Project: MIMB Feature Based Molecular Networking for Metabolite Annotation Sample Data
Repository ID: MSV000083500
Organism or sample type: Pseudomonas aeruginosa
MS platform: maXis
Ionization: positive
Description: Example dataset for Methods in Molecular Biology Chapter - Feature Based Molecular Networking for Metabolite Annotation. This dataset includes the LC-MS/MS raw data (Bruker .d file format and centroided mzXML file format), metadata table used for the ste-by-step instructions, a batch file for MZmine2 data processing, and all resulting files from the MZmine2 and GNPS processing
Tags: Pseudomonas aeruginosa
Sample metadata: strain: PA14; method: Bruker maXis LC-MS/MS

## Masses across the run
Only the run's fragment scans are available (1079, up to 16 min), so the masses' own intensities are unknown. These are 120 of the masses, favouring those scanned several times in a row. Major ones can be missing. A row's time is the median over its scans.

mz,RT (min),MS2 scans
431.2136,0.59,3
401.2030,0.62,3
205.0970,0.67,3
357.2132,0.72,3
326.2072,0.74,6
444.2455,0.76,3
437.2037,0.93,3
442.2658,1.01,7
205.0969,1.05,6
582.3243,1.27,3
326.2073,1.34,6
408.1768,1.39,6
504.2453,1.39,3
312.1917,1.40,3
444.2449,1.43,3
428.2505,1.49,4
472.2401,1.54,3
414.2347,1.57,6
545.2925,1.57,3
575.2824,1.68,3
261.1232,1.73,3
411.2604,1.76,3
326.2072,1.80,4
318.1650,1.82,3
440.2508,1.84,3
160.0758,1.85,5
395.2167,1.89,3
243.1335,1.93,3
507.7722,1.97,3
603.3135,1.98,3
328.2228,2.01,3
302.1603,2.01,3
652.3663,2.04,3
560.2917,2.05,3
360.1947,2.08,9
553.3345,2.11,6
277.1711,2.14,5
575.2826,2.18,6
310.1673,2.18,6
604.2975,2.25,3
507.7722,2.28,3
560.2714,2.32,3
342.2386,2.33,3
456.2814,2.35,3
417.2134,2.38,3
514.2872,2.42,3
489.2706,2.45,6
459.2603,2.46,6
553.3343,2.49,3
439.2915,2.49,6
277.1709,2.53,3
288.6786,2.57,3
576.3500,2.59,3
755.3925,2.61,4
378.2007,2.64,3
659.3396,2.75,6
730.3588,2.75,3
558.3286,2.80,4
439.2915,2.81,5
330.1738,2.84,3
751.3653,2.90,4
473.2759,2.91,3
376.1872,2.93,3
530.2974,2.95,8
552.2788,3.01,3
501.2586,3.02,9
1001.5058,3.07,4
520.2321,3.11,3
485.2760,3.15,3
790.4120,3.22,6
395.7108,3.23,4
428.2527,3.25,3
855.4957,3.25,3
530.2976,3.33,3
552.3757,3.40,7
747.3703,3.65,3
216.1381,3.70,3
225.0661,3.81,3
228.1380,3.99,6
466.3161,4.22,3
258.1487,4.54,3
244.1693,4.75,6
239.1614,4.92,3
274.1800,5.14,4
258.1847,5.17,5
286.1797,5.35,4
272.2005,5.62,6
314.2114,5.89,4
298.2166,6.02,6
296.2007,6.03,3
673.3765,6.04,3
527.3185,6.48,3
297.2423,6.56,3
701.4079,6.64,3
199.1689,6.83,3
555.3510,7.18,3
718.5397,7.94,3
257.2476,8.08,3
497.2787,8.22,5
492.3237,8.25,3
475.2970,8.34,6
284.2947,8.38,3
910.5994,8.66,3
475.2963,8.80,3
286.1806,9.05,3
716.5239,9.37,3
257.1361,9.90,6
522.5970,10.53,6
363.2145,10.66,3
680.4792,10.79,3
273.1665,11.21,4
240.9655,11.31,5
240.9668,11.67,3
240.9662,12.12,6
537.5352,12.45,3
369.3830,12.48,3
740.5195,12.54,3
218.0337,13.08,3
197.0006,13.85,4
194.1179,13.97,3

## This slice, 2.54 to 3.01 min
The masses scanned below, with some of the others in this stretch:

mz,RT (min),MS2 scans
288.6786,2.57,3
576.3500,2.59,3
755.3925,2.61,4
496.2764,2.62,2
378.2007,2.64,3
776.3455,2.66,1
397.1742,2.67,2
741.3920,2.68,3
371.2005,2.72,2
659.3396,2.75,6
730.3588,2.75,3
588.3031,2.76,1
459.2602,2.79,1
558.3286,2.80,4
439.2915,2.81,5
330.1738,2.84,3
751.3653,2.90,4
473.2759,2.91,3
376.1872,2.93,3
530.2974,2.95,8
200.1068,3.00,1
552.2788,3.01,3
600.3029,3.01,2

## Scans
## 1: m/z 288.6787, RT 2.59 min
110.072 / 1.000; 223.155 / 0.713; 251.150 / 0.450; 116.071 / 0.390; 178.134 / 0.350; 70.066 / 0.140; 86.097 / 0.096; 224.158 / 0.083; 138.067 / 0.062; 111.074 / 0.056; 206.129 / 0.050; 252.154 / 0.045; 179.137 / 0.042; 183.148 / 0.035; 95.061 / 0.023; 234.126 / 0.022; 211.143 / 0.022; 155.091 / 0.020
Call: Small ions: 86.097 C5H12N+, 70.066 C4H8N+. No confident formula. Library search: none.

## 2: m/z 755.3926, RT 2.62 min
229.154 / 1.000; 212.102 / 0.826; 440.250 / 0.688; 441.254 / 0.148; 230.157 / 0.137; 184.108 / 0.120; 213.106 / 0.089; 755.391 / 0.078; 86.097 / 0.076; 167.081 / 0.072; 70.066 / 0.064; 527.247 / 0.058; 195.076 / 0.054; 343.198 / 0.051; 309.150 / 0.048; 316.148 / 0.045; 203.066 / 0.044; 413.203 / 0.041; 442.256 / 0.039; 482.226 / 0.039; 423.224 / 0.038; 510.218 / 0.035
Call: Likely formula C33H54N8O12 ([M+H]+, ion C33H55N8O12+). (p = 0.85).
Fragment ions: 755.391 C33H55N8O12+ (precursor) | 316.148 C8H22N5O8+ | 229.154 C11H21N2O3+ | 203.066 C7H11N2O5+ | 184.108 C8H14N3O2+ | 167.081 C8H11N2O2+ | 86.097 C5H12N+ | 70.066 C4H8N+

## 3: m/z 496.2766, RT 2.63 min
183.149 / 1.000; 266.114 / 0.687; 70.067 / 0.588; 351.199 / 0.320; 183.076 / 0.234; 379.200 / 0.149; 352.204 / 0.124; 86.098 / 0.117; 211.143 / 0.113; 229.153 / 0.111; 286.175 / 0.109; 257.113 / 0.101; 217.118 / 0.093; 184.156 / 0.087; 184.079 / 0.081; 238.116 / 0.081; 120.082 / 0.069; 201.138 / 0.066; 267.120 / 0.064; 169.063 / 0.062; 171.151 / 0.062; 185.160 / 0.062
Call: Likely formula C23H37N5O7 ([M+H]+, ion C23H38N5O7+). (p = 0.76).
Structure candidates for C23H37N5O7 [M+H]+, most likely first: CCC(C)C(NC(=O)C1CCCN1C(=O)CNC(=O)C1CCC(=O)N1)C(=O)NC(C(=O)O)C(C)C (in silico), p=0.09 | CC(C)CC(NC(=O)C1CCCN1C(=O)CNC(=O)C1CCC(=O)N1)C(=O)NC(C(=O)O)C(C)C (in silico), p=0.03 | not listed, p=0.88
Fragment ions: 379.200 C18H27N4O5+ | 286.175 C13H24N3O4+ | 266.114 C12H16N3O4+ | 257.113 C11H17N2O5+ | 238.116 C6H16N5O5+ | 217.118 C9H17N2O4+ | 201.138 C13H17N2+ | 183.149 C10H19N2O+ | 183.076 C8H11N2O3+ | 120.082 C8H10N+ | 86.098 C5H12N+

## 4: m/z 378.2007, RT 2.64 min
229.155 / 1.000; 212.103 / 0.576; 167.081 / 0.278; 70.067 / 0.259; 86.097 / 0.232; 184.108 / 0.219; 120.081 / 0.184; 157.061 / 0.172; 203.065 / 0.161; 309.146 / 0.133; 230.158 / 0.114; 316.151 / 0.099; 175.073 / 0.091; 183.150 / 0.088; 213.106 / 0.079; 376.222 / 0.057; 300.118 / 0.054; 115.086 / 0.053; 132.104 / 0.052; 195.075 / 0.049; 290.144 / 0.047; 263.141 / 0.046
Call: Probably not a sample metabolite as such: magnesium adduct ion, MgC18H30N2O5+. (p = 0.60)

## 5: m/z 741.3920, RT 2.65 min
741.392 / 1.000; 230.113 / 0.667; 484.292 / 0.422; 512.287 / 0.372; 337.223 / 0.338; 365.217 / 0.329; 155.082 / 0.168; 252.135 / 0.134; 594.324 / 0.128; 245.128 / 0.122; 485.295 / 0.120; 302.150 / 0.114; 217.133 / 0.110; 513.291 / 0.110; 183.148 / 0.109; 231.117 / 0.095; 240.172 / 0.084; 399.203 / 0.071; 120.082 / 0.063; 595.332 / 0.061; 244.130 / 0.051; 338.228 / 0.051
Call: [M+H]+ of C36H52N8O9; a weak lead is CCC(C)C(NC(=O)C1CCCN1C(=O)CNC(=O)C1CCCN1C(=O)C(N)Cc1ccccc1)C(=O)N1CCCC1C(=O)NC(CC(N)=O)C(=O)O or something close to it. (p = 0.54).
Fragment ions: 741.392 C36H53N8O9+ (precursor) | 594.324 C27H44N7O8+ | 302.150 C16H20N3O3+ | 252.135 C12H18N3O3+ | 245.128 C14H17N2O2+ | 240.172 C12H22N3O2+ | 230.113 C9H16N3O4+ | 155.082 C7H11N2O2+ | 120.082 C8H10N+

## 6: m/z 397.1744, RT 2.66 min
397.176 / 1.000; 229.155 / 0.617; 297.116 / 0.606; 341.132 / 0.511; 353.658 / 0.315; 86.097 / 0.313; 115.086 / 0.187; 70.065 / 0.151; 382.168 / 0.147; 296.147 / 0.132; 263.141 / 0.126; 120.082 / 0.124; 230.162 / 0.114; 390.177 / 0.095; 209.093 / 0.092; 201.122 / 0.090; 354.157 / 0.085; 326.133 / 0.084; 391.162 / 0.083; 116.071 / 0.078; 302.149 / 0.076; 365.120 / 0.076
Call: Small ions: 116.071 C5H10NO2+, 115.086 C5H11N2O+, 86.097 C5H12N+, 70.065 C4H8N+. Commonly read as 86.097 (leucine or isoleucine immonium), 70.065 (proline immonium), though other structures fit. No confident formula. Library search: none.

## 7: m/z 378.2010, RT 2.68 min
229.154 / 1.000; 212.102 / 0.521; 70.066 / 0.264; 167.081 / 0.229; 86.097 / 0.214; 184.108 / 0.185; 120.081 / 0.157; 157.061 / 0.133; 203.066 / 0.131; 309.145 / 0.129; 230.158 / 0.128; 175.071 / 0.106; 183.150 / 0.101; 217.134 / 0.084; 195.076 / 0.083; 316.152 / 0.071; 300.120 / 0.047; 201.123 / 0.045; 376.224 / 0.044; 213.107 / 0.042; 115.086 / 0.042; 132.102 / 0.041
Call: Probably not a sample metabolite as such: magnesium adduct ion, MgC18H30N2O5+. (p = 0.60)

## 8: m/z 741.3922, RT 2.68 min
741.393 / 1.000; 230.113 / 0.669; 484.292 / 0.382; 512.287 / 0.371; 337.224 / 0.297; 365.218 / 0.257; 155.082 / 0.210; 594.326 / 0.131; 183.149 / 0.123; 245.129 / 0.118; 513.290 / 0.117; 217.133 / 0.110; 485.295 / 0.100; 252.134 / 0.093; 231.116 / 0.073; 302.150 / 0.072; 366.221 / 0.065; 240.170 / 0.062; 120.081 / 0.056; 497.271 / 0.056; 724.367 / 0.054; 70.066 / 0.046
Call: [M+H]+ of C36H52N8O9; a weak lead is CCC(C)C(NC(=O)C1CCCN1C(=O)CNC(=O)C1CCCN1C(=O)C(N)Cc1ccccc1)C(=O)N1CCCC1C(=O)NC(CC(N)=O)C(=O)O or something close to it. (p = 0.55).
Fragment ions: 741.393 C36H53N8O9+ (precursor) | 724.367 C36H50N7O9+ (loss of NH3) | 302.150 C16H20N3O3+ | 252.134 C12H18N3O3+ | 245.129 C14H17N2O2+ | 240.170 C12H22N3O2+ | 230.113 C9H16N3O4+ | 217.133 C13H17N2O+ | 183.149 C10H19N2O+ | 155.082 C7H11N2O2+ | 120.081 C8H10N+ | 70.066 C4H8N+

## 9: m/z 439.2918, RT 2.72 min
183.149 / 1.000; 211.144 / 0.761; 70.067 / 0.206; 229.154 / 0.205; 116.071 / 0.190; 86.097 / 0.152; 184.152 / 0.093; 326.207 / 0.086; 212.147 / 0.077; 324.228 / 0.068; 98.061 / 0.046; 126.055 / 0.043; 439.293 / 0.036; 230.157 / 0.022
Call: Likely formula C22H38N4O5 ([M+H]+, ion C22H39N4O5+). (p = 0.98). Likely class: Polypeptides.
Structure candidates for C22H38N4O5 [M+H]+, most likely first: CC(C)CC(N)C(=O)N1CCCC1C(=O)NC(CC(C)C)C(=O)N1CCCC1C(=O)O (in silico), p=0.07 | CCC(C)C(N)C(=O)N1CCCC1C(=O)NC(CC(C)C)C(=O)N1CCCC1C(=O)O (in silico), p=0.04 | CCC(C)C(NC(=O)C1CCCN1C(=O)C(N)CC(C)C)C(=O)N1CCCC1C(=O)O (in silico), p=0.03 | not listed, p=0.86
Fragment ions: 439.293 C22H39N4O5+ (precursor) | 326.207 C16H28N3O4+ | 324.228 C17H30N3O3+ | 229.154 C11H21N2O3+ | 211.144 C11H19N2O2+ | 183.149 C10H19N2O+ | 126.055 C6H8NO2+ | 116.071 C5H10NO2+ | 98.061 C5H8NO+ | 86.097 C5H12N+

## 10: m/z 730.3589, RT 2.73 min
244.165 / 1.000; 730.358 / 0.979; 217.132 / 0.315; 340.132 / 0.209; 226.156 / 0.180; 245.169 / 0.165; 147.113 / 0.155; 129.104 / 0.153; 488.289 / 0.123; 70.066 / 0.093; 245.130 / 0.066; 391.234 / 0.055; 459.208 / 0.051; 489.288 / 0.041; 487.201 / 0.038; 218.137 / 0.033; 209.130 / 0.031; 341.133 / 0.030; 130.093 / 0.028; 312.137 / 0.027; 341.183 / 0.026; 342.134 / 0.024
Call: Likely formula C35H51N7O8S ([M+H]+, ion C35H52N7O8S+). (p = 0.95).
Structure candidates for C35H51N7O8S [M+H]+, most likely first: CSCCC(NC(=O)C1CCC(=O)N1)C(=O)N1CCCC1C(=O)NC(Cc1ccccc1)C(=O)N1CCCC1C(=O)NC(CCCCN)C(=O)O (in silico), p=0.23 | not listed, p=0.77
Fragment ions: 730.358 C35H52N7O8S+ (precursor) | 245.130 C14H17N2O2+ | 244.165 C11H22N3O3+ | 226.156 C11H20N3O2+ | 147.113 C6H15N2O2+ | 70.066 C4H8N+

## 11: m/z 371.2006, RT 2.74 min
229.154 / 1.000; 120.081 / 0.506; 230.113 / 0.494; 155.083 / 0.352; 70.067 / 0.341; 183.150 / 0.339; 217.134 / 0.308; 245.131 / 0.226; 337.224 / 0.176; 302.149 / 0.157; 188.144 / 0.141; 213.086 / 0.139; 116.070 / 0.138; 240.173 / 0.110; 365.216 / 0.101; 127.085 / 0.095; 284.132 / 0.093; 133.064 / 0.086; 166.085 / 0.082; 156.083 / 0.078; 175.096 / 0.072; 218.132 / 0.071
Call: Small ions: 120.081 C8H10N+, 116.070 C5H10NO2+. Commonly read as 120.081 (phenylalanine immonium), though other structures fit. No confident formula. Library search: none.

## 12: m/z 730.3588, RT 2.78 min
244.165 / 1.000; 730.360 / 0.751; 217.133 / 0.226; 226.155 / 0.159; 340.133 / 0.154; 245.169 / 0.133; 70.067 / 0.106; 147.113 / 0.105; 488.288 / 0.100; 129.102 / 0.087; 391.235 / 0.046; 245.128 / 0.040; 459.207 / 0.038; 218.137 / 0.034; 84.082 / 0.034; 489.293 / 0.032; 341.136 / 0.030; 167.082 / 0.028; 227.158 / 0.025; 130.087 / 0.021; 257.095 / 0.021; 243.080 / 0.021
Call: Likely formula C35H51N7O8S ([M+H]+, ion C35H52N7O8S+). (p = 0.96).
Structure candidates for C35H51N7O8S [M+H]+, most likely first: CSCCC(NC(=O)C1CCC(=O)N1)C(=O)N1CCCC1C(=O)NC(Cc1ccccc1)C(=O)N1CCCC1C(=O)NC(CCCCN)C(=O)O (in silico), p=0.23 | not listed, p=0.77
Fragment ions: 730.360 C35H52N7O8S+ (precursor) | 245.128 C14H17N2O2+ | 244.165 C11H22N3O3+ | 226.155 C11H20N3O2+ | 217.133 C13H17N2O+ | 147.113 C6H15N2O2+ | 129.102 C6H13N2O+

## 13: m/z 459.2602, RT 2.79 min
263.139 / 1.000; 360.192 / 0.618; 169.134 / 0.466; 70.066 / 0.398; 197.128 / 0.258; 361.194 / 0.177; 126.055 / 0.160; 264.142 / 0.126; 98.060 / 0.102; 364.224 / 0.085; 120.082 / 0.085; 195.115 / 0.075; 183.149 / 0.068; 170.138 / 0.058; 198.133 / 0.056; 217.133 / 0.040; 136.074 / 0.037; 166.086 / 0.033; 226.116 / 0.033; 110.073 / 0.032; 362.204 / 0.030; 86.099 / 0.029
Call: Likely formula C24H34N4O5 ([M+H]+, ion C24H35N4O5+). (p = 0.97).
Structure candidates for C24H34N4O5 [M+H]+, most likely first: CC(C)C(N)C(=O)N1CCCC1C(=O)N1CCCC1C(=O)NC(Cc1ccccc1)C(=O)O (in silico), p=0.23 | not listed, p=0.77
Fragment ions: 364.224 C19H30N3O4+ (loss of C5H5NO) | 360.192 C19H26N3O4+ (loss of C5H9NO) | 263.139 C14H19N2O3+ | 197.128 C10H17N2O2+ | 183.149 C10H19N2O+ | 169.134 C9H17N2O+ | 126.055 C6H8NO2+ | 120.082 C8H10N+ | 98.060 C5H8NO+ | 70.066 C4H8N+

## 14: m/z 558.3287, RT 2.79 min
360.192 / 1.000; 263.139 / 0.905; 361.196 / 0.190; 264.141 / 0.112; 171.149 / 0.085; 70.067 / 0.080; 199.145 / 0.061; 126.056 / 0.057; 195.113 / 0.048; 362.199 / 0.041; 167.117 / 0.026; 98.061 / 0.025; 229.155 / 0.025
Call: Likely CC(C)C(N)C(=O)NC(C(=O)N1CCCC1C(=O)N1CCCC1C(=O)NC(Cc1ccccc1)C(=O)O)C(C)C or a close isomer (C29H43N5O6, [M+H]+). (p = 0.79). Likely class: Polypeptides.
Fragment ions: 360.192 C19H26N3O4+ | 263.139 C14H19N2O3+ | 199.145 C10H19N2O2+ | 195.113 C10H15N2O2+ | 171.149 C9H19N2O+ | 126.056 C6H8NO2+

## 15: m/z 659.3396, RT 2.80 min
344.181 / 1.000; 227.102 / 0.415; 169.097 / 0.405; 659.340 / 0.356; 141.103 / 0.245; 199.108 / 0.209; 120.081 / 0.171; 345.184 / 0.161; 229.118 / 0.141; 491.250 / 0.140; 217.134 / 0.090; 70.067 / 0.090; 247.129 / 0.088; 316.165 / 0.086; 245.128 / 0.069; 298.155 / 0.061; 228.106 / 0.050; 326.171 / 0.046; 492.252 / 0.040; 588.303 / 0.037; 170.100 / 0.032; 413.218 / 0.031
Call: Likely formula C32H46N6O9 ([M+H]+, ion C32H47N6O9+). (p = 1.00).
Structure candidates for C32H46N6O9 [M+H]+, most likely first: CC(N)C(=O)N1CCCC1C(=O)NC(Cc1ccccc1)C(=O)N1CCCC1C(=O)NC(CCC(=O)O)C(=O)NC(C(=O)O)C(C)C (in silico), p=0.23 | not listed, p=0.77
Fragment ions: 659.340 C32H47N6O9+ (precursor) | 344.181 C15H26N3O6+ | 326.171 C15H24N3O5+ | 316.165 C17H22N3O3+ | 298.155 C17H20N3O2+ | 247.129 C10H19N2O5+ | 229.118 C10H17N2O4+ | 227.102 C10H15N2O4+ | 217.134 C13H17N2O+ | 199.108 C9H15N2O3+ | 169.097 C8H13N2O2+ | 141.103 C7H13N2O+ | 120.081 C8H10N+

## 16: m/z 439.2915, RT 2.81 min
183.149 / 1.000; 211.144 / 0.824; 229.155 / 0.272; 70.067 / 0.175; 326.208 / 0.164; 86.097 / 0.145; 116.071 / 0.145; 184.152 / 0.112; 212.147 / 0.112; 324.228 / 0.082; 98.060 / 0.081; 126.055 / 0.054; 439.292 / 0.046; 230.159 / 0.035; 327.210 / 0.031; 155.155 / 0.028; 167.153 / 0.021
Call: Likely formula C22H38N4O5 ([M+H]+, ion C22H39N4O5+). (p = 0.98). Likely class: Polypeptides.
Structure candidates for C22H38N4O5 [M+H]+, most likely first: CC(C)CC(N)C(=O)N1CCCC1C(=O)NC(CC(C)C)C(=O)N1CCCC1C(=O)O (in silico), p=0.07 | CCC(C)C(N)C(=O)N1CCCC1C(=O)NC(CC(C)C)C(=O)N1CCCC1C(=O)O (in silico), p=0.04 | CCC(C)C(NC(=O)C1CCCN1C(=O)C(N)CC(C)C)C(=O)N1CCCC1C(=O)O (in silico), p=0.03 | not listed, p=0.86
Fragment ions: 439.292 C22H39N4O5+ (precursor) | 326.208 C16H28N3O4+ | 324.228 C17H30N3O3+ | 229.155 C11H21N2O3+ | 211.144 C11H19N2O2+ | 183.149 C10H19N2O+ | 126.055 C6H8NO2+ | 116.071 C5H10NO2+ | 98.060 C5H8NO+ | 86.097 C5H12N+

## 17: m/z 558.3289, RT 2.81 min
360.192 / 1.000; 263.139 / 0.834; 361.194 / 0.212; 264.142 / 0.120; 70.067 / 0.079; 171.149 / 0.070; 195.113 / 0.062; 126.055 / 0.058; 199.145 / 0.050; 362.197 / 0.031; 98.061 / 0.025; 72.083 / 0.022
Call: Likely CC(C)C(N)C(=O)NC(C(=O)N1CCCC1C(=O)N1CCCC1C(=O)NC(Cc1ccccc1)C(=O)O)C(C)C or a close isomer (C29H43N5O6, [M+H]+). (p = 0.79). Likely class: Polypeptides.
Fragment ions: 360.192 C19H26N3O4+ | 263.139 C14H19N2O3+ | 199.145 C10H19N2O2+ | 195.113 C10H15N2O2+ | 171.149 C9H19N2O+ | 126.055 C6H8NO2+

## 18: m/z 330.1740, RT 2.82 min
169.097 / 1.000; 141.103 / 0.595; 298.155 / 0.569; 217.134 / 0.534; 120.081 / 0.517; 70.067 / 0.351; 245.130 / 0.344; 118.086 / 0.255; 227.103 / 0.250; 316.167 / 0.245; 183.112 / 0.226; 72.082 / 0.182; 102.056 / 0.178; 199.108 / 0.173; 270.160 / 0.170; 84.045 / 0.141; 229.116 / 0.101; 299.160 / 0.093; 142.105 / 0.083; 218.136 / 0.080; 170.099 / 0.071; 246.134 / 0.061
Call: Small ions: 120.081 C8H10N+, 118.086 C5H12NO2+, 102.056 C4H8NO2+, 84.045 C4H6NO+. Commonly read as 120.081 (phenylalanine immonium), though other structures fit. No confident formula. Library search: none.

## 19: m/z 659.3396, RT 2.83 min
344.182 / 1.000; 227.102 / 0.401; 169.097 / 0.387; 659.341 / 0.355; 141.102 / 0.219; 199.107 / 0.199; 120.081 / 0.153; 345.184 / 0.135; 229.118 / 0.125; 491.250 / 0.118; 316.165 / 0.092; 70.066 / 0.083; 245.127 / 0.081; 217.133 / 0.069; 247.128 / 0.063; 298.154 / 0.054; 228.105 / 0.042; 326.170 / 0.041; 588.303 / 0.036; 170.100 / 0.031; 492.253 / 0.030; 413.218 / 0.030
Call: Likely formula C32H46N6O9 ([M+H]+, ion C32H47N6O9+). (p = 1.00). Likely class: Carboxylic acids and derivatives.
Structure candidates for C32H46N6O9 [M+H]+, most likely first: CC(N)C(=O)N1CCCC1C(=O)NC(Cc1ccccc1)C(=O)N1CCCC1C(=O)NC(CCC(=O)O)C(=O)NC(C(=O)O)C(C)C (in silico), p=0.23 | not listed, p=0.77
Fragment ions: 659.341 C32H47N6O9+ (precursor) | 344.182 C15H26N3O6+ | 247.128 C10H19N2O5+ | 229.118 C10H17N2O4+ | 227.102 C10H15N2O4+ | 217.133 C13H17N2O+ | 199.107 C9H15N2O3+ | 169.097 C8H13N2O2+ | 141.102 C7H13N2O+ | 120.081 C8H10N+

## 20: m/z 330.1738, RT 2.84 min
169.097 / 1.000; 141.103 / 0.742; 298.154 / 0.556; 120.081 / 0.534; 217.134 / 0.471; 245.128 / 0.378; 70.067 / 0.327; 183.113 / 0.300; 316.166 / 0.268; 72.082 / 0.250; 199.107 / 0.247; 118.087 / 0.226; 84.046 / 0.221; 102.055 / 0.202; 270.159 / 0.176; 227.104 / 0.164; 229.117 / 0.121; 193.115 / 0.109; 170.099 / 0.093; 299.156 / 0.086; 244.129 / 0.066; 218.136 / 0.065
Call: Small ions: 120.081 C8H10N+, 118.087 C5H12NO2+, 102.055 C4H8NO2+. Commonly read as 120.081 (phenylalanine immonium), though other structures fit. No confident formula. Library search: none.

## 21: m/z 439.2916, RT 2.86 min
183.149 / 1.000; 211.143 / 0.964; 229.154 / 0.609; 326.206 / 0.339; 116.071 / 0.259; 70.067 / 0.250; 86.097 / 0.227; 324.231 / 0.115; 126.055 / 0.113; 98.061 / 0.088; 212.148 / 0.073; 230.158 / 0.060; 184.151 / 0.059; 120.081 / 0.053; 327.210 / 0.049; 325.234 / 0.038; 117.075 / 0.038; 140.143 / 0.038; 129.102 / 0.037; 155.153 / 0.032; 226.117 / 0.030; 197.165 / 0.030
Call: Likely formula C22H38N4O5 ([M+H]+, ion C22H39N4O5+). (p = 0.96). Likely class: Polypeptides.
Structure candidates for C22H38N4O5 [M+H]+, most likely first: CC(C)CC(N)C(=O)N1CCCC1C(=O)NC(CC(C)C)C(=O)N1CCCC1C(=O)O (in silico), p=0.07 | CCC(C)C(N)C(=O)N1CCCC1C(=O)NC(CC(C)C)C(=O)N1CCCC1C(=O)O (in silico), p=0.04 | CCC(C)C(NC(=O)C1CCCN1C(=O)C(N)CC(C)C)C(=O)N1CCCC1C(=O)O (in silico), p=0.03 | not listed, p=0.86
Fragment ions: 326.206 C16H28N3O4+ | 229.154 C11H21N2O3+ | 211.143 C11H19N2O2+ | 183.149 C10H19N2O+ | 126.055 C6H8NO2+ | 120.081 C8H10N+ | 116.071 C5H10NO2+ | 98.061 C5H8NO+ | 86.097 C5H12N+

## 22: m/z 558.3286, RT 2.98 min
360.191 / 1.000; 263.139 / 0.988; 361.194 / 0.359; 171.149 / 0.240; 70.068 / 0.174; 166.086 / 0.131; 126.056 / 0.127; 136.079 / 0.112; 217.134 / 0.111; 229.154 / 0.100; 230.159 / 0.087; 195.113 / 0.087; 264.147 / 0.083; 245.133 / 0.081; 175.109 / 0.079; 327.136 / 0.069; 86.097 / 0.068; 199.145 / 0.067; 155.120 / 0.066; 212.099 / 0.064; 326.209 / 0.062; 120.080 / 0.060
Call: Likely CC(C)C(N)C(=O)NC(C(=O)N1CCCC1C(=O)N1CCCC1C(=O)NC(Cc1ccccc1)C(=O)O)C(C)C or a close isomer (C29H43N5O6, [M+H]+). (p = 0.75). Likely class: Polypeptides.
Fragment ions: 360.191 C19H26N3O4+ | 327.136 C18H19N2O4+ | 326.209 C16H28N3O4+ | 264.147 C12H18N5O2+ | 263.139 C14H19N2O3+ | 245.133 C19H17+ | 217.134 C13H17N2O+ | 199.145 C10H19N2O2+ | 195.113 C10H15N2O2+ | 175.109 C7H15N2O3+ | 171.149 C9H19N2O+ | 166.086 C9H12NO2+ | 126.056 C6H8NO2+ | 120.080 C8H10N+ | 86.097 C5H12N+

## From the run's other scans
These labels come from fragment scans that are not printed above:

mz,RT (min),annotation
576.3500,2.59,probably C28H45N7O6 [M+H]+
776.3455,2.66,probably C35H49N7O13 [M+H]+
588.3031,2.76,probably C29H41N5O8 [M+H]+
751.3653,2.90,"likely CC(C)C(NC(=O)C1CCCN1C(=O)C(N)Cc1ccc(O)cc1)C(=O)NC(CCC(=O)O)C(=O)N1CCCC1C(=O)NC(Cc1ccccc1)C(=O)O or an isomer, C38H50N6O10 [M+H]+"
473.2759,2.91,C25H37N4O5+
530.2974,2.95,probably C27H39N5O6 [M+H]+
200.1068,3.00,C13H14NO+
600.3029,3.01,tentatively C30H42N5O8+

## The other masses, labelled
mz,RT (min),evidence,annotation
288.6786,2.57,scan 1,no label
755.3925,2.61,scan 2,probably C33H54N8O12 [M+H]+
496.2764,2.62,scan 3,probably C23H37N5O7 [M+H]+
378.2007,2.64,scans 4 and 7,probably a magnesium adduct ion
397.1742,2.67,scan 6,no label
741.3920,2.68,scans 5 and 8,"tentatively CCC(C)C(NC(=O)C1CCCN1C(=O)CNC(=O)C1CCCN1C(=O)C(N)Cc1ccccc1)C(=O)N1CCCC1C(=O)NC(CC(N)=O)C(=O)O or an isomer, C36H52N8O9 [M+H]+"
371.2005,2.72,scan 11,no label
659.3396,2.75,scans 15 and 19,probably C32H46N6O9 [M+H]+
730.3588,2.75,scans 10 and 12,probably C35H51N7O8S [M+H]+
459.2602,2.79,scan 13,probably C24H34N4O5 [M+H]+
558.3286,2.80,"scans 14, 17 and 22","likely CC(C)C(N)C(=O)NC(C(=O)N1CCCC1C(=O)N1CCCC1C(=O)NC(Cc1ccccc1)C(=O)O)C(C)C or an isomer, C29H43N5O6 [M+H]+"
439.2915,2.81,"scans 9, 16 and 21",probably C22H38N4O5 [M+H]+
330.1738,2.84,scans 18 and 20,no label
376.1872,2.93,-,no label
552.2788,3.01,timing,probably [M+Na]+ of the molecule that gives 530.2974 (C27H39N5O6)

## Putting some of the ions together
- At 2.95 min, 2 masses probably come from one molecule, C27H39N5O6: 530.2974 [M+H]+ and 552.2788 [M+Na]+.